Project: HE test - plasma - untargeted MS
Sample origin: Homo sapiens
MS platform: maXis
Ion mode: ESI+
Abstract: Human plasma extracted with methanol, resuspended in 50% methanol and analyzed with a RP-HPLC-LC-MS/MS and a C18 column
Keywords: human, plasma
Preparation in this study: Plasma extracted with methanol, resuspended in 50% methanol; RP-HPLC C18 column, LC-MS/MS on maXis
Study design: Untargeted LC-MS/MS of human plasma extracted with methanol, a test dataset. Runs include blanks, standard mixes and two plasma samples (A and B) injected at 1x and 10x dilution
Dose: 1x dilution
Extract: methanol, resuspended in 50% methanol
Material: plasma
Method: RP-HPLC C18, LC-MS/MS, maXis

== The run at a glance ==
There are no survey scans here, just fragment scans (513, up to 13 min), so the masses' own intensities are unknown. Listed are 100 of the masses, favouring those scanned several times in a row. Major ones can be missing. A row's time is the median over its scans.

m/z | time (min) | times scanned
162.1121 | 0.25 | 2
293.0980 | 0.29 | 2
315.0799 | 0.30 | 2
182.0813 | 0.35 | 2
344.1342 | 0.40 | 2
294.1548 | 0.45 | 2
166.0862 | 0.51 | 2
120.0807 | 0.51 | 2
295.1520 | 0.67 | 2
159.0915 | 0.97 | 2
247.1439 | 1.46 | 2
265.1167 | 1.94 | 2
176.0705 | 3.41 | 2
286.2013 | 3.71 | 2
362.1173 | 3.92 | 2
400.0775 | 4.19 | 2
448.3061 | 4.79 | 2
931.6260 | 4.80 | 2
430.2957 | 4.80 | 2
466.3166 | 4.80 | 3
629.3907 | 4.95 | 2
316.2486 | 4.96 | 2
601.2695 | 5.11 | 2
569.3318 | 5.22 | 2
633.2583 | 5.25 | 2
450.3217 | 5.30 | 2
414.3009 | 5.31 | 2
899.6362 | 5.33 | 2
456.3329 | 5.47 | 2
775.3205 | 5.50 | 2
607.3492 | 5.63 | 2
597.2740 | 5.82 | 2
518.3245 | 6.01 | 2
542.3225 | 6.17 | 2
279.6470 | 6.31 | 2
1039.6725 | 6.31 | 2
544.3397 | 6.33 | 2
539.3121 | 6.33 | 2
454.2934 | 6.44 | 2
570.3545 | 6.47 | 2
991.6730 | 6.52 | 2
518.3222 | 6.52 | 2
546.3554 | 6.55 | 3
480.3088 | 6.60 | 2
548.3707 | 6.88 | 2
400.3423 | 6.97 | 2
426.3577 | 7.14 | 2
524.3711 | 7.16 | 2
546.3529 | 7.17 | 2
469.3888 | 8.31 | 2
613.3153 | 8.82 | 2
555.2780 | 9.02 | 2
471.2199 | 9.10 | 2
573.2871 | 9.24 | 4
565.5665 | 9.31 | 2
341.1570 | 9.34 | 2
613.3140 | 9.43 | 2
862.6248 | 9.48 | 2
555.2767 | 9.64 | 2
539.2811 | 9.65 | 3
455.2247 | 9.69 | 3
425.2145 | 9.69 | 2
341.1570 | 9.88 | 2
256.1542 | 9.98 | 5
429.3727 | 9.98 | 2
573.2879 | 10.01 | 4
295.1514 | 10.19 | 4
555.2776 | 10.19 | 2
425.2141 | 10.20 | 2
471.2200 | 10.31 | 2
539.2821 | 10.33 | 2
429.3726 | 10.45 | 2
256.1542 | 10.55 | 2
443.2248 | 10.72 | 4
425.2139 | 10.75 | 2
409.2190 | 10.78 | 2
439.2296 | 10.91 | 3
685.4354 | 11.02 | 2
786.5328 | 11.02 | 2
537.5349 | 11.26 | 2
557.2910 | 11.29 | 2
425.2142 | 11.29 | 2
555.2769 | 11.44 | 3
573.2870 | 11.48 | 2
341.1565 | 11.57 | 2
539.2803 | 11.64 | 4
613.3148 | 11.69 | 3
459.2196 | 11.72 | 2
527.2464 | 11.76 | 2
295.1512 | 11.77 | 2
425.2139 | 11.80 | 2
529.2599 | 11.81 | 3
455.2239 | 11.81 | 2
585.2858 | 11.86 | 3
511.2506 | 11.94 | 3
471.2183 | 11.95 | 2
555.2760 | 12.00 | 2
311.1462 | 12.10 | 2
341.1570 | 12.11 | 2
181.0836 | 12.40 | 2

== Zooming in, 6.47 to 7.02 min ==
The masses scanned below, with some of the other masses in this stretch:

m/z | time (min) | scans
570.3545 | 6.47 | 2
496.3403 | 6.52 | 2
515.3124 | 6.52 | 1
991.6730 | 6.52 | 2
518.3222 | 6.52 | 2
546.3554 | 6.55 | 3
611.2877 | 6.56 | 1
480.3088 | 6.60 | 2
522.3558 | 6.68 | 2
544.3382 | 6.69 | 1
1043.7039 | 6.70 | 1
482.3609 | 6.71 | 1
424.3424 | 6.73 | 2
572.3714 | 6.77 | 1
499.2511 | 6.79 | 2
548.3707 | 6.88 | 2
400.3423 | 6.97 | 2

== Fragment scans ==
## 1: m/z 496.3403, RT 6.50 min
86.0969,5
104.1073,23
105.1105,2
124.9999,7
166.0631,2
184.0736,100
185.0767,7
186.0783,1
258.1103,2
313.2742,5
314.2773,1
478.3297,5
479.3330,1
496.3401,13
lysophosphatidylcholine; LPC 16:0; C24H50NO7P; [M+H]+.
Assigned peaks: 86.0969 = C5H12N+; 104.1073 = C5H14NO+; 124.9999 = C2H6O4P+; 184.0736 = C5H15NO4P+; 313.2742 = C19H37O3+; 478.3297 = C24H49NO6P+ (H2O lost); 496.3401 = C24H51NO7P+ precursor

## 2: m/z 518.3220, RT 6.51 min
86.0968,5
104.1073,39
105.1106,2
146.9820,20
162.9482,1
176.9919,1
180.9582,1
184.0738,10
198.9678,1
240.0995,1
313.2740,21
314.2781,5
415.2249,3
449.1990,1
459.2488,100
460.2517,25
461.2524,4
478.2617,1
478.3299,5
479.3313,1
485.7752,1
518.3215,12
Appears at about the same time as scan 1, and the two masses fit one molecule, C24H50NO7P, as [M+H]+ there and [M+Na]+ here. C24H50NO7P, [M+Na]+: LPC 16:0 or an isomer (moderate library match). Class: lysophosphatidylcholine.
Assigned peaks: 86.0968 = C5H12N+; 104.1073 = C5H14NO+; 146.9820 = C2H5NaO4P+; 176.9919 = C3H7NaO5P+; 313.2740 = C19H37O3+; 459.2488 = C21H41NaO7P+ (C3H9N lost); 518.3215 = C24H50NNaO7P+ precursor

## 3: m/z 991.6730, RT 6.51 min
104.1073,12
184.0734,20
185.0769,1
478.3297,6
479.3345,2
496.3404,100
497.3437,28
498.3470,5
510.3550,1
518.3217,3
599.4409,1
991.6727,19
Elutes with scan 1, and together they fit one molecule, C24H50NO7P, as [M+H]+ there and [2M+H]+ here. The ion is then C48H101N2O14P2+.
Assigned peaks: 104.1073 = C5H14NO+; 184.0734 = C5H15NO4P+; 478.3297 = C24H49NO6P+; 991.6727 = C48H101N2O14P2+ precursor

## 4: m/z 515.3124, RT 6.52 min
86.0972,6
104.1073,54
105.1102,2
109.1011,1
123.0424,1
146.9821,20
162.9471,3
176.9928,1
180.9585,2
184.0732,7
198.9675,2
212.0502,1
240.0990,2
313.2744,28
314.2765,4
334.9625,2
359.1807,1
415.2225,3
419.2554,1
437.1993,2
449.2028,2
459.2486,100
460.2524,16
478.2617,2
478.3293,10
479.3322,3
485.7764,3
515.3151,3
Tentative formulas, best first: C29H43N2O6+, score 0.12. Precursor loses C4H8 to 459.2486. By mass alone: 104.1073 C5H14NO+. Commonly read as 104.1073 (choline), though other structures fit.

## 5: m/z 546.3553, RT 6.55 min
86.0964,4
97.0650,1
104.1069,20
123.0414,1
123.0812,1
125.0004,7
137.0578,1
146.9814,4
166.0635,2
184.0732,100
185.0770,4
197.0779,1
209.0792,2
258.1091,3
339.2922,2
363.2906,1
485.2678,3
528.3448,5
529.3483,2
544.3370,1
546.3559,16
Probably LPC 20:3, C28H52NO7P, as [M+H]+. (p = 0.73).
Assigned peaks: 86.0964 = C5H12N+; 104.1069 = C5H14NO+; 125.0004 = C2H6O4P+; 184.0732 = C5H15NO4P+; 528.3448 = C28H51NO6P+ (H2O lost); 546.3559 = C28H53NO7P+ precursor

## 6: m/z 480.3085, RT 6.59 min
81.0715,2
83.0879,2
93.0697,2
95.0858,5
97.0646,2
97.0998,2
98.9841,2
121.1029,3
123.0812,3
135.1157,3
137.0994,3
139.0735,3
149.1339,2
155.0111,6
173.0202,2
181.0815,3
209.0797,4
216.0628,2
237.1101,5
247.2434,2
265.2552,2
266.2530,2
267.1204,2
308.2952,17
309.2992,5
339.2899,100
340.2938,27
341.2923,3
Level 3: LPE 18:1 | C23H46NO7P | [M+H]+.
Assigned peaks: 95.0858 = C7H11+; 155.0111 = C3H8O5P+; 308.2952 = C20H38NO+; 339.2899 = C21H39O3+

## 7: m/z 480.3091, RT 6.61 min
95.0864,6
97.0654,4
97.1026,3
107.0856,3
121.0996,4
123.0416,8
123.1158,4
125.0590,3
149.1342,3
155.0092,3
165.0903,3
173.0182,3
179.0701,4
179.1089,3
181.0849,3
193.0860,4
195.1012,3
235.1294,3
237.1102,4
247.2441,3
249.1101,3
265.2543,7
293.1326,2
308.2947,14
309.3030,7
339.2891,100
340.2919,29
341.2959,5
LPE 18:1, C23H46NO7P, [M+H]+; lysophosphatidylethanolamine by its class-specific fragments.
Assigned peaks: 95.0864 = C7H11+; 193.0860 = C11H13O3+; 308.2947 = C20H38NO+; 339.2891 = C21H39O3+

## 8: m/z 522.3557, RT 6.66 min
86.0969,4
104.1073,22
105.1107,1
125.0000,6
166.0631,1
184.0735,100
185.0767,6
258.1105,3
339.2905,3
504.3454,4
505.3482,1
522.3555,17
Lipid: LPC 18:1 (C26H52NO7P, [M+H]+).
Assigned peaks: 86.0969 = C5H12N+; 104.1073 = C5H14NO+; 125.0000 = C2H6O4P+; 184.0735 = C5H15NO4P+; 504.3454 = C26H51NO6P+ (H2O lost); 522.3555 = C26H53NO7P+ precursor

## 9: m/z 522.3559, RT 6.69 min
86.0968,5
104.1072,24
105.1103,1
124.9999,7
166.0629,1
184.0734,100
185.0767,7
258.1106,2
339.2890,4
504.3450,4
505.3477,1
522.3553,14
Level 3: LPC 18:1 | C26H52NO7P | [M+H]+.
Assigned peaks: 86.0968 = C5H12N+; 104.1072 = C5H14NO+; 124.9999 = C2H6O4P+; 184.0734 = C5H15NO4P+; 504.3450 = C26H51NO6P+ (H2O lost); 522.3553 = C26H53NO7P+ precursor

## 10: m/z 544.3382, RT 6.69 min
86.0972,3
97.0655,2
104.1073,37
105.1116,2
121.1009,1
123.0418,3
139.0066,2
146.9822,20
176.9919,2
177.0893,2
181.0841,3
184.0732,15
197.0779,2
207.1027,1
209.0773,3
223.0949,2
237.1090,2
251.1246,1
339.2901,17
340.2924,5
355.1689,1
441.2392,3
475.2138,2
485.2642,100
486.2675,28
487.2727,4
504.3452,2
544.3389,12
Appears at about the same time as scan 8, and the two masses fit one molecule, C26H52NO7P, as [M+H]+ there and [M+Na]+ here. The ion is then C26H52NNaO7P+.
Assigned peaks: 104.1073 = C5H14NO+; 146.9822 = C2H5NaO4P+; 339.2901 = C21H39O3+; 485.2642 = C23H43NaO7P+ (C3H9N lost); 544.3389 = C26H52NNaO7P+ precursor

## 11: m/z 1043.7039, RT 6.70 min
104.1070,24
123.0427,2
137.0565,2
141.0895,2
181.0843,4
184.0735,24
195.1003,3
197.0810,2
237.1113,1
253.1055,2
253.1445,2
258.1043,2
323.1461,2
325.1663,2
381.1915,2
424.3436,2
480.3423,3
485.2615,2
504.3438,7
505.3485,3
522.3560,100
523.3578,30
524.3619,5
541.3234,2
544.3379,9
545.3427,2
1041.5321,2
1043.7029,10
Elutes with scan 8, and together they fit one molecule, C26H52NO7P, as [M+H]+ there and [2M+H]+ here. That would make the ion C52H105N2O14P2+.

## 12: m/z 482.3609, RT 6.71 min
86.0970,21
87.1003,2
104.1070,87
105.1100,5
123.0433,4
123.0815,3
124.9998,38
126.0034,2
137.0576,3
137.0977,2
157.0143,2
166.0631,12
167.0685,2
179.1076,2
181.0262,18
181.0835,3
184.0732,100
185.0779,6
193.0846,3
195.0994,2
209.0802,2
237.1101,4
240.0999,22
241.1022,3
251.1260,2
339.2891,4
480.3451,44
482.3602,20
Level 3: C24H52NO6P | [M+H]+ | LPC O-16:0 or isomer. (ether lysophosphatidylcholine).
Assigned peaks: 86.0970 = C5H12N+; 104.1070 = C5H14NO+; 124.9998 = C2H6O4P+; 166.0631 = C5H13NO3P+; 184.0732 = C5H15NO4P+; 482.3602 = C24H53NO6P+ precursor

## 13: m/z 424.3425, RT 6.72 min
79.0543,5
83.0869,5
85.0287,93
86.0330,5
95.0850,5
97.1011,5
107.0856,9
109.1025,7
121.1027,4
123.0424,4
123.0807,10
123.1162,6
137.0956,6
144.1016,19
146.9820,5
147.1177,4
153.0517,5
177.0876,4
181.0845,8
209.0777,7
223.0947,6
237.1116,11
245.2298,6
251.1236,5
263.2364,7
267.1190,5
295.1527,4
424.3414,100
Ion formula C25H46NO4+; adduct and structure open. (p = 0.98). Likely class: Fatty Acyls.
Assigned peaks: 79.0543 = C6H7+; 85.0287 = C4H5O2+; 95.0850 = C7H11+; 97.1011 = C7H13+; 107.0856 = C8H11+; 123.1162 = C9H15+; 137.0956 = C9H13O+; 144.1016 = C7H14NO2+; 147.1177 = C11H15+; 263.2364 = C18H31O+; 424.3414 = C25H46NO4+ precursor

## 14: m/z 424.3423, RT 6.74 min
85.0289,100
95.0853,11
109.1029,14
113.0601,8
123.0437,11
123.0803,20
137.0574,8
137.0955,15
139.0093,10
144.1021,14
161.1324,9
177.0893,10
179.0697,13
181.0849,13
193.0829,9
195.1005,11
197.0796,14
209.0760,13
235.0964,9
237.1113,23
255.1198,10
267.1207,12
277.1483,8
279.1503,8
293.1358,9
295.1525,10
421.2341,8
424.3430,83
Best ion formula, uncertain: C25H46NO4+. (p = 0.87). Likely class: Fatty Acyls.
Assigned peaks: 85.0289 = C4H5O2+; 95.0853 = C7H11+; 113.0601 = C6H9O2+; 137.0955 = C9H13O+; 144.1021 = C7H14NO2+; 161.1324 = C12H17+; 424.3430 = C25H46NO4+ precursor

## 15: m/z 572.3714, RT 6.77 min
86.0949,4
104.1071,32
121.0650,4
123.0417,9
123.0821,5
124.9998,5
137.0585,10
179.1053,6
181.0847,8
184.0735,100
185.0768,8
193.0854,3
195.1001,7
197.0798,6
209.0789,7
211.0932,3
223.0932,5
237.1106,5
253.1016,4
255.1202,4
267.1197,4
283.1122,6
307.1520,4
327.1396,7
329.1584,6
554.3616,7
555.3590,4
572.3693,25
Lipid: LPC 22:4 (C30H54NO7P, [M+H]+).
Assigned peaks: 104.1071 = C5H14NO+; 124.9998 = C2H6O4P+; 184.0735 = C5H15NO4P+; 554.3616 = C30H53NO6P+ (H2O lost); 572.3693 = C30H55NO7P+ precursor

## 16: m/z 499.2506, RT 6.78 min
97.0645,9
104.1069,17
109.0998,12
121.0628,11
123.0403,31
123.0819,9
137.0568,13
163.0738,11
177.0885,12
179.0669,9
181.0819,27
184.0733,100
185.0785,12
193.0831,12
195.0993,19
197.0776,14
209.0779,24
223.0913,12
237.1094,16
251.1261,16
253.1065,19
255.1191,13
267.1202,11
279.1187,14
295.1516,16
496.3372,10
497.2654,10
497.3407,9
By mass alone: 104.1069 C5H14NO+, 97.0645 C6H9O+. Commonly read as 104.1069 (choline), though other structures fit.

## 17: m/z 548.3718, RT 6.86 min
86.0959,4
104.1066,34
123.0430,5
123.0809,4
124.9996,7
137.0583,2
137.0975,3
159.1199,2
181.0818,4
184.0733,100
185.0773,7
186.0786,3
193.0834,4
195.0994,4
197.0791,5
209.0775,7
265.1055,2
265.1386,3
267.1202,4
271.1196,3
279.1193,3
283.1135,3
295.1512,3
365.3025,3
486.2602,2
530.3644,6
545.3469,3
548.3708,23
[M+H]+ of LPC 20:2, C28H54NO7P (rule-based lipid annotation).
Assigned peaks: 104.1066 = C5H14NO+; 124.9996 = C2H6O4P+; 184.0733 = C5H15NO4P+; 548.3708 = C28H55NO7P+ precursor

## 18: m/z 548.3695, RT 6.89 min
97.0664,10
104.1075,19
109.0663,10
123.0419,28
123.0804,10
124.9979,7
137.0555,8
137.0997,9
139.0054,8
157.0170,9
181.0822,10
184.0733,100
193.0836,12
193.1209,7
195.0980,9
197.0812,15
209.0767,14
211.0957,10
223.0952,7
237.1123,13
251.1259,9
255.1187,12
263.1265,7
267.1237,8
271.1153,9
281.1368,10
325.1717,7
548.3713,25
Fragments are those of a lysophosphatidylcholine. Mass fits LPC 20:2, C28H54NO7P, as [M+H]+.
Assigned peaks: 104.1075 = C5H14NO+; 184.0733 = C5H15NO4P+; 211.0957 = C11H15O4+; 548.3713 = C28H55NO7P+ precursor

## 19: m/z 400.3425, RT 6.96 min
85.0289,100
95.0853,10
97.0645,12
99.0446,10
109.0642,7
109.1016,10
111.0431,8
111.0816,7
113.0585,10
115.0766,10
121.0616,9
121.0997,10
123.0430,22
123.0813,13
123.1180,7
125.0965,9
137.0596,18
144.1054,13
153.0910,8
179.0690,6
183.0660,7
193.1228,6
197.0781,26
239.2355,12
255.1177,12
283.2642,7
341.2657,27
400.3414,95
Ion formula C23H46NO4+; adduct and structure open. (p = 0.99). Likely class: Fatty Acyls.
Assigned peaks: 85.0289 = C4H5O2+; 95.0853 = C7H11+; 97.0645 = C6H9O+; 99.0446 = C5H7O2+; 109.0642 = C7H9O+; 109.1016 = C8H13+; 125.0965 = C8H13O+; 153.0910 = C9H13O2+; 193.1228 = C12H17O2+; 283.2642 = C18H35O2+; 400.3414 = C23H46NO4+ precursor

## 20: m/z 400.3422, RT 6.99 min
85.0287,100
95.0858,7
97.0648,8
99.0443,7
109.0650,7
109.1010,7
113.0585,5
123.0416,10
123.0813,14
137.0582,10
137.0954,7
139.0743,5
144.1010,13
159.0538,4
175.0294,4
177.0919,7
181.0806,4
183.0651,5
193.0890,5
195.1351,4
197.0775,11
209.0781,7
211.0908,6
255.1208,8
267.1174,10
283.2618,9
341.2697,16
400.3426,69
CAR 16:0, C23H45NO4, [M+H]+; acylcarnitine by its class-specific fragments.
Assigned peaks: 85.0287 = C4H5O2+; 95.0858 = C7H11+; 97.0648 = C6H9O+; 99.0443 = C5H7O2+; 109.0650 = C7H9O+; 109.1010 = C8H13+; 137.0954 = C9H13O+; 341.2697 = C20H37O4+ (C3H9N lost); 400.3426 = C23H46NO4+ precursor

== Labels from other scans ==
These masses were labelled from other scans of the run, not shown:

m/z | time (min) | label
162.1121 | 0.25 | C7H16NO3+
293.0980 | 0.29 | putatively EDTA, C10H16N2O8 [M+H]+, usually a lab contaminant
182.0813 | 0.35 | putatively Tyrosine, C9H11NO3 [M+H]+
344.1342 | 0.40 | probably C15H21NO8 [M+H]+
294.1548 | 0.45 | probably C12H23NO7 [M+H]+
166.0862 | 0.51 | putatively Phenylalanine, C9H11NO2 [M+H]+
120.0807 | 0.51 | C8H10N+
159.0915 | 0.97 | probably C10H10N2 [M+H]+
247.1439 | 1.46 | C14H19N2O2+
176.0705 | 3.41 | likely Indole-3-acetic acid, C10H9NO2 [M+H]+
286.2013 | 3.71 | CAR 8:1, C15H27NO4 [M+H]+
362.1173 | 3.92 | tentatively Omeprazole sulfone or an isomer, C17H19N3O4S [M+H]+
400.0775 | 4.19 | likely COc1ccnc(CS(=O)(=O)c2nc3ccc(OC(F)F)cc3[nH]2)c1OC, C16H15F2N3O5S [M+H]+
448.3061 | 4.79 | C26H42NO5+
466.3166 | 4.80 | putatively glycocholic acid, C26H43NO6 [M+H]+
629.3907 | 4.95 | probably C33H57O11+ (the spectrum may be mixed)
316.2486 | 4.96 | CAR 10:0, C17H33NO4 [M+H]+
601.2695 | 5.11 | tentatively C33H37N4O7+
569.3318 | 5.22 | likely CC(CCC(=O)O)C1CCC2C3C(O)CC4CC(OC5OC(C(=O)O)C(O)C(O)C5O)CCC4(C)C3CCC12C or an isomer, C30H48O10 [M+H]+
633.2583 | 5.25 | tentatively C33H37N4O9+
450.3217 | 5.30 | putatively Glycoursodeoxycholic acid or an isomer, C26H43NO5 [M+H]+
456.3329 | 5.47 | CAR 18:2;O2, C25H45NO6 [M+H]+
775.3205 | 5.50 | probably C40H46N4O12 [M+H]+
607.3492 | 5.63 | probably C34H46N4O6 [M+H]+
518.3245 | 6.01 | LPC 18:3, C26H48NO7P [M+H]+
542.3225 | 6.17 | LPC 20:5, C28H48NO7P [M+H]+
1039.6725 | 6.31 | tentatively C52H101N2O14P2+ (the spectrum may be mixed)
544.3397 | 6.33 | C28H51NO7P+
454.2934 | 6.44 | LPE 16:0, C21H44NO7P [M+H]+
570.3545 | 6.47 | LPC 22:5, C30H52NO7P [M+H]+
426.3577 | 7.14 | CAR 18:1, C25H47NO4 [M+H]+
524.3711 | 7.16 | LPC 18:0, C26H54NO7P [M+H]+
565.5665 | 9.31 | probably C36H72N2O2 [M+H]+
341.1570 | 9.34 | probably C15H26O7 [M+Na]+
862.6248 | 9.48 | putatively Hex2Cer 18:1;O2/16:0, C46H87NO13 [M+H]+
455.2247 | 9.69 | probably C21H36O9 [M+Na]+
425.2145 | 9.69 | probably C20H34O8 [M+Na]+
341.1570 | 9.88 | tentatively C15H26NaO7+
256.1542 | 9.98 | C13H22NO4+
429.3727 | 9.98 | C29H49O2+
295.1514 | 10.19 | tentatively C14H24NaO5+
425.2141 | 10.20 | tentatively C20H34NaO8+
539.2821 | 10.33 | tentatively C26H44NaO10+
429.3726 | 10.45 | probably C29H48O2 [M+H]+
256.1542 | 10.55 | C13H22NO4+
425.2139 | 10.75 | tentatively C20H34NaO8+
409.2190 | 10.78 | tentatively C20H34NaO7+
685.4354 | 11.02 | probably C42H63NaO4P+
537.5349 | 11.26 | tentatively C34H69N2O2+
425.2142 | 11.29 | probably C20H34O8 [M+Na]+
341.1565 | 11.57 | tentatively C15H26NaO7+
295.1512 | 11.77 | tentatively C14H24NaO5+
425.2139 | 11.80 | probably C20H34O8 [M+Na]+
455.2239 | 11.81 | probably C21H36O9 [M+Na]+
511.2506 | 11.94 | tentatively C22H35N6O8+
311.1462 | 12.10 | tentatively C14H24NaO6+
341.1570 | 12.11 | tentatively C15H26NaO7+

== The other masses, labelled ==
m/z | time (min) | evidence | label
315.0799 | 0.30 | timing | probably [M+Na]+ of the molecule that gives 293.0980 (putatively EDTA), usually a lab contaminant
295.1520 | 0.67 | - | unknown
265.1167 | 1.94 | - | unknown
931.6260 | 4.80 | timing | probably [2M+H]+ of the molecule that gives 466.3166 (putatively glycocholic acid)
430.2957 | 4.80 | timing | probably [M+H-2H2O]+ of the molecule that gives 466.3166 (putatively glycocholic acid)
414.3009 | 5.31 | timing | probably [M+H-2H2O]+ of the molecule that gives 450.3217 (putatively Glycoursodeoxycholic acid or an isomer)
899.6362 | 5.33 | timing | probably [2M+H]+ of the molecule that gives 450.3217 (putatively Glycoursodeoxycholic acid or an isomer)
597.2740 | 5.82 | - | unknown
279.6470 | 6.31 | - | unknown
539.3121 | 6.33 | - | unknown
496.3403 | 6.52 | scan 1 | LPC 16:0, C24H50NO7P [M+H]+
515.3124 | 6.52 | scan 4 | unknown
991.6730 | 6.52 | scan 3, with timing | probably [2M+H]+ of the molecule that gives 496.3403 (LPC 16:0)
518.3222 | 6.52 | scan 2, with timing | probably [M+Na]+ of the molecule that gives 496.3403 (LPC 16:0)
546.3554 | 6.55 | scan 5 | likely LPC 20:3, C28H52NO7P [M+H]+
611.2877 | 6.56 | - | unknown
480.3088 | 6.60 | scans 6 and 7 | LPE 18:1, C23H46NO7P [M+H]+
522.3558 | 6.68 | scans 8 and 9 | LPC 18:1, C26H52NO7P [M+H]+
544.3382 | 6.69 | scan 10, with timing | probably [M+Na]+ of the molecule that gives 522.3558 (LPC 18:1)
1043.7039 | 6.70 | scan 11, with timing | probably [2M+H]+ of the molecule that gives 522.3558 (LPC 18:1)
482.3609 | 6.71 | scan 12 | tentatively LPC O-16:0 or an isomer, C24H52NO6P [M+H]+
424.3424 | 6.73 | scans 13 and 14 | C25H46NO4+
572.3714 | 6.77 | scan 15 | LPC 22:4, C30H54NO7P [M+H]+
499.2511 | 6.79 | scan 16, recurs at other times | unknown (perhaps background, or a peak's tail)
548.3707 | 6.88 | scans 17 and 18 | LPC 20:2, C28H54NO7P [M+H]+
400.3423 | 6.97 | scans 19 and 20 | CAR 16:0, C23H45NO4 [M+H]+
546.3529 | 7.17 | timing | probably [M+Na]+ of the molecule that gives 524.3711 (LPC 18:0)
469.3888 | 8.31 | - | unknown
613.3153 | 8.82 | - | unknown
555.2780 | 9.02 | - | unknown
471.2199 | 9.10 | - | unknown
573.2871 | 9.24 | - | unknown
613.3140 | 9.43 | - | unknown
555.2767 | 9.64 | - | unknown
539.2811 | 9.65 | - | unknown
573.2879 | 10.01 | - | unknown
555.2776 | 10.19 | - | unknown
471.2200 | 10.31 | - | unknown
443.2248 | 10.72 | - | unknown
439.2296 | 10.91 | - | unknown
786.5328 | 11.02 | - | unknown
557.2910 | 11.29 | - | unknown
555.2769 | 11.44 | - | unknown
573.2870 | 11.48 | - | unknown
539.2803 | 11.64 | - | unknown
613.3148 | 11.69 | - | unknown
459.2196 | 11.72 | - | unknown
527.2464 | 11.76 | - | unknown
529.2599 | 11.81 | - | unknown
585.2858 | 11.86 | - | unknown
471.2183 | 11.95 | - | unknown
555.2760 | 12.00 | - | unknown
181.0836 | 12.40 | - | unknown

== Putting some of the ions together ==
- At 0.29 min, 2 masses probably come from one molecule, putatively EDTA (C10H16N2O8), usually a lab contaminant: 293.0980 [M+H]+ and 315.0799 [M+Na]+.
- At 4.80 min, 3 masses probably come from one molecule, putatively glycocholic acid (C26H43NO6): 466.3166 [M+H]+, 430.2957 [M+H-2H2O]+ and 931.6260 [2M+H]+.
- At 5.30 min, 3 masses probably come from one molecule, putatively Glycoursodeoxycholic acid or an isomer (C26H43NO5): 450.3217 [M+H]+, 414.3009 [M+H-2H2O]+ and 899.6362 [2M+H]+.
- At 6.52 min, 3 masses probably come from one molecule, LPC 16:0 (C24H50NO7P): 496.3403 [M+H]+, 518.3222 [M+Na]+ and 991.6730 [2M+H]+.
- At 6.68 min, 3 masses probably come from one molecule, LPC 18:1 (C26H52NO7P): 522.3558 [M+H]+, 544.3382 [M+Na]+ and 1043.7039 [2M+H]+.
- At 7.16 min, 2 masses probably come from one molecule, LPC 18:0 (C26H54NO7P): 524.3711 [M+H]+ and 546.3529 [M+Na]+.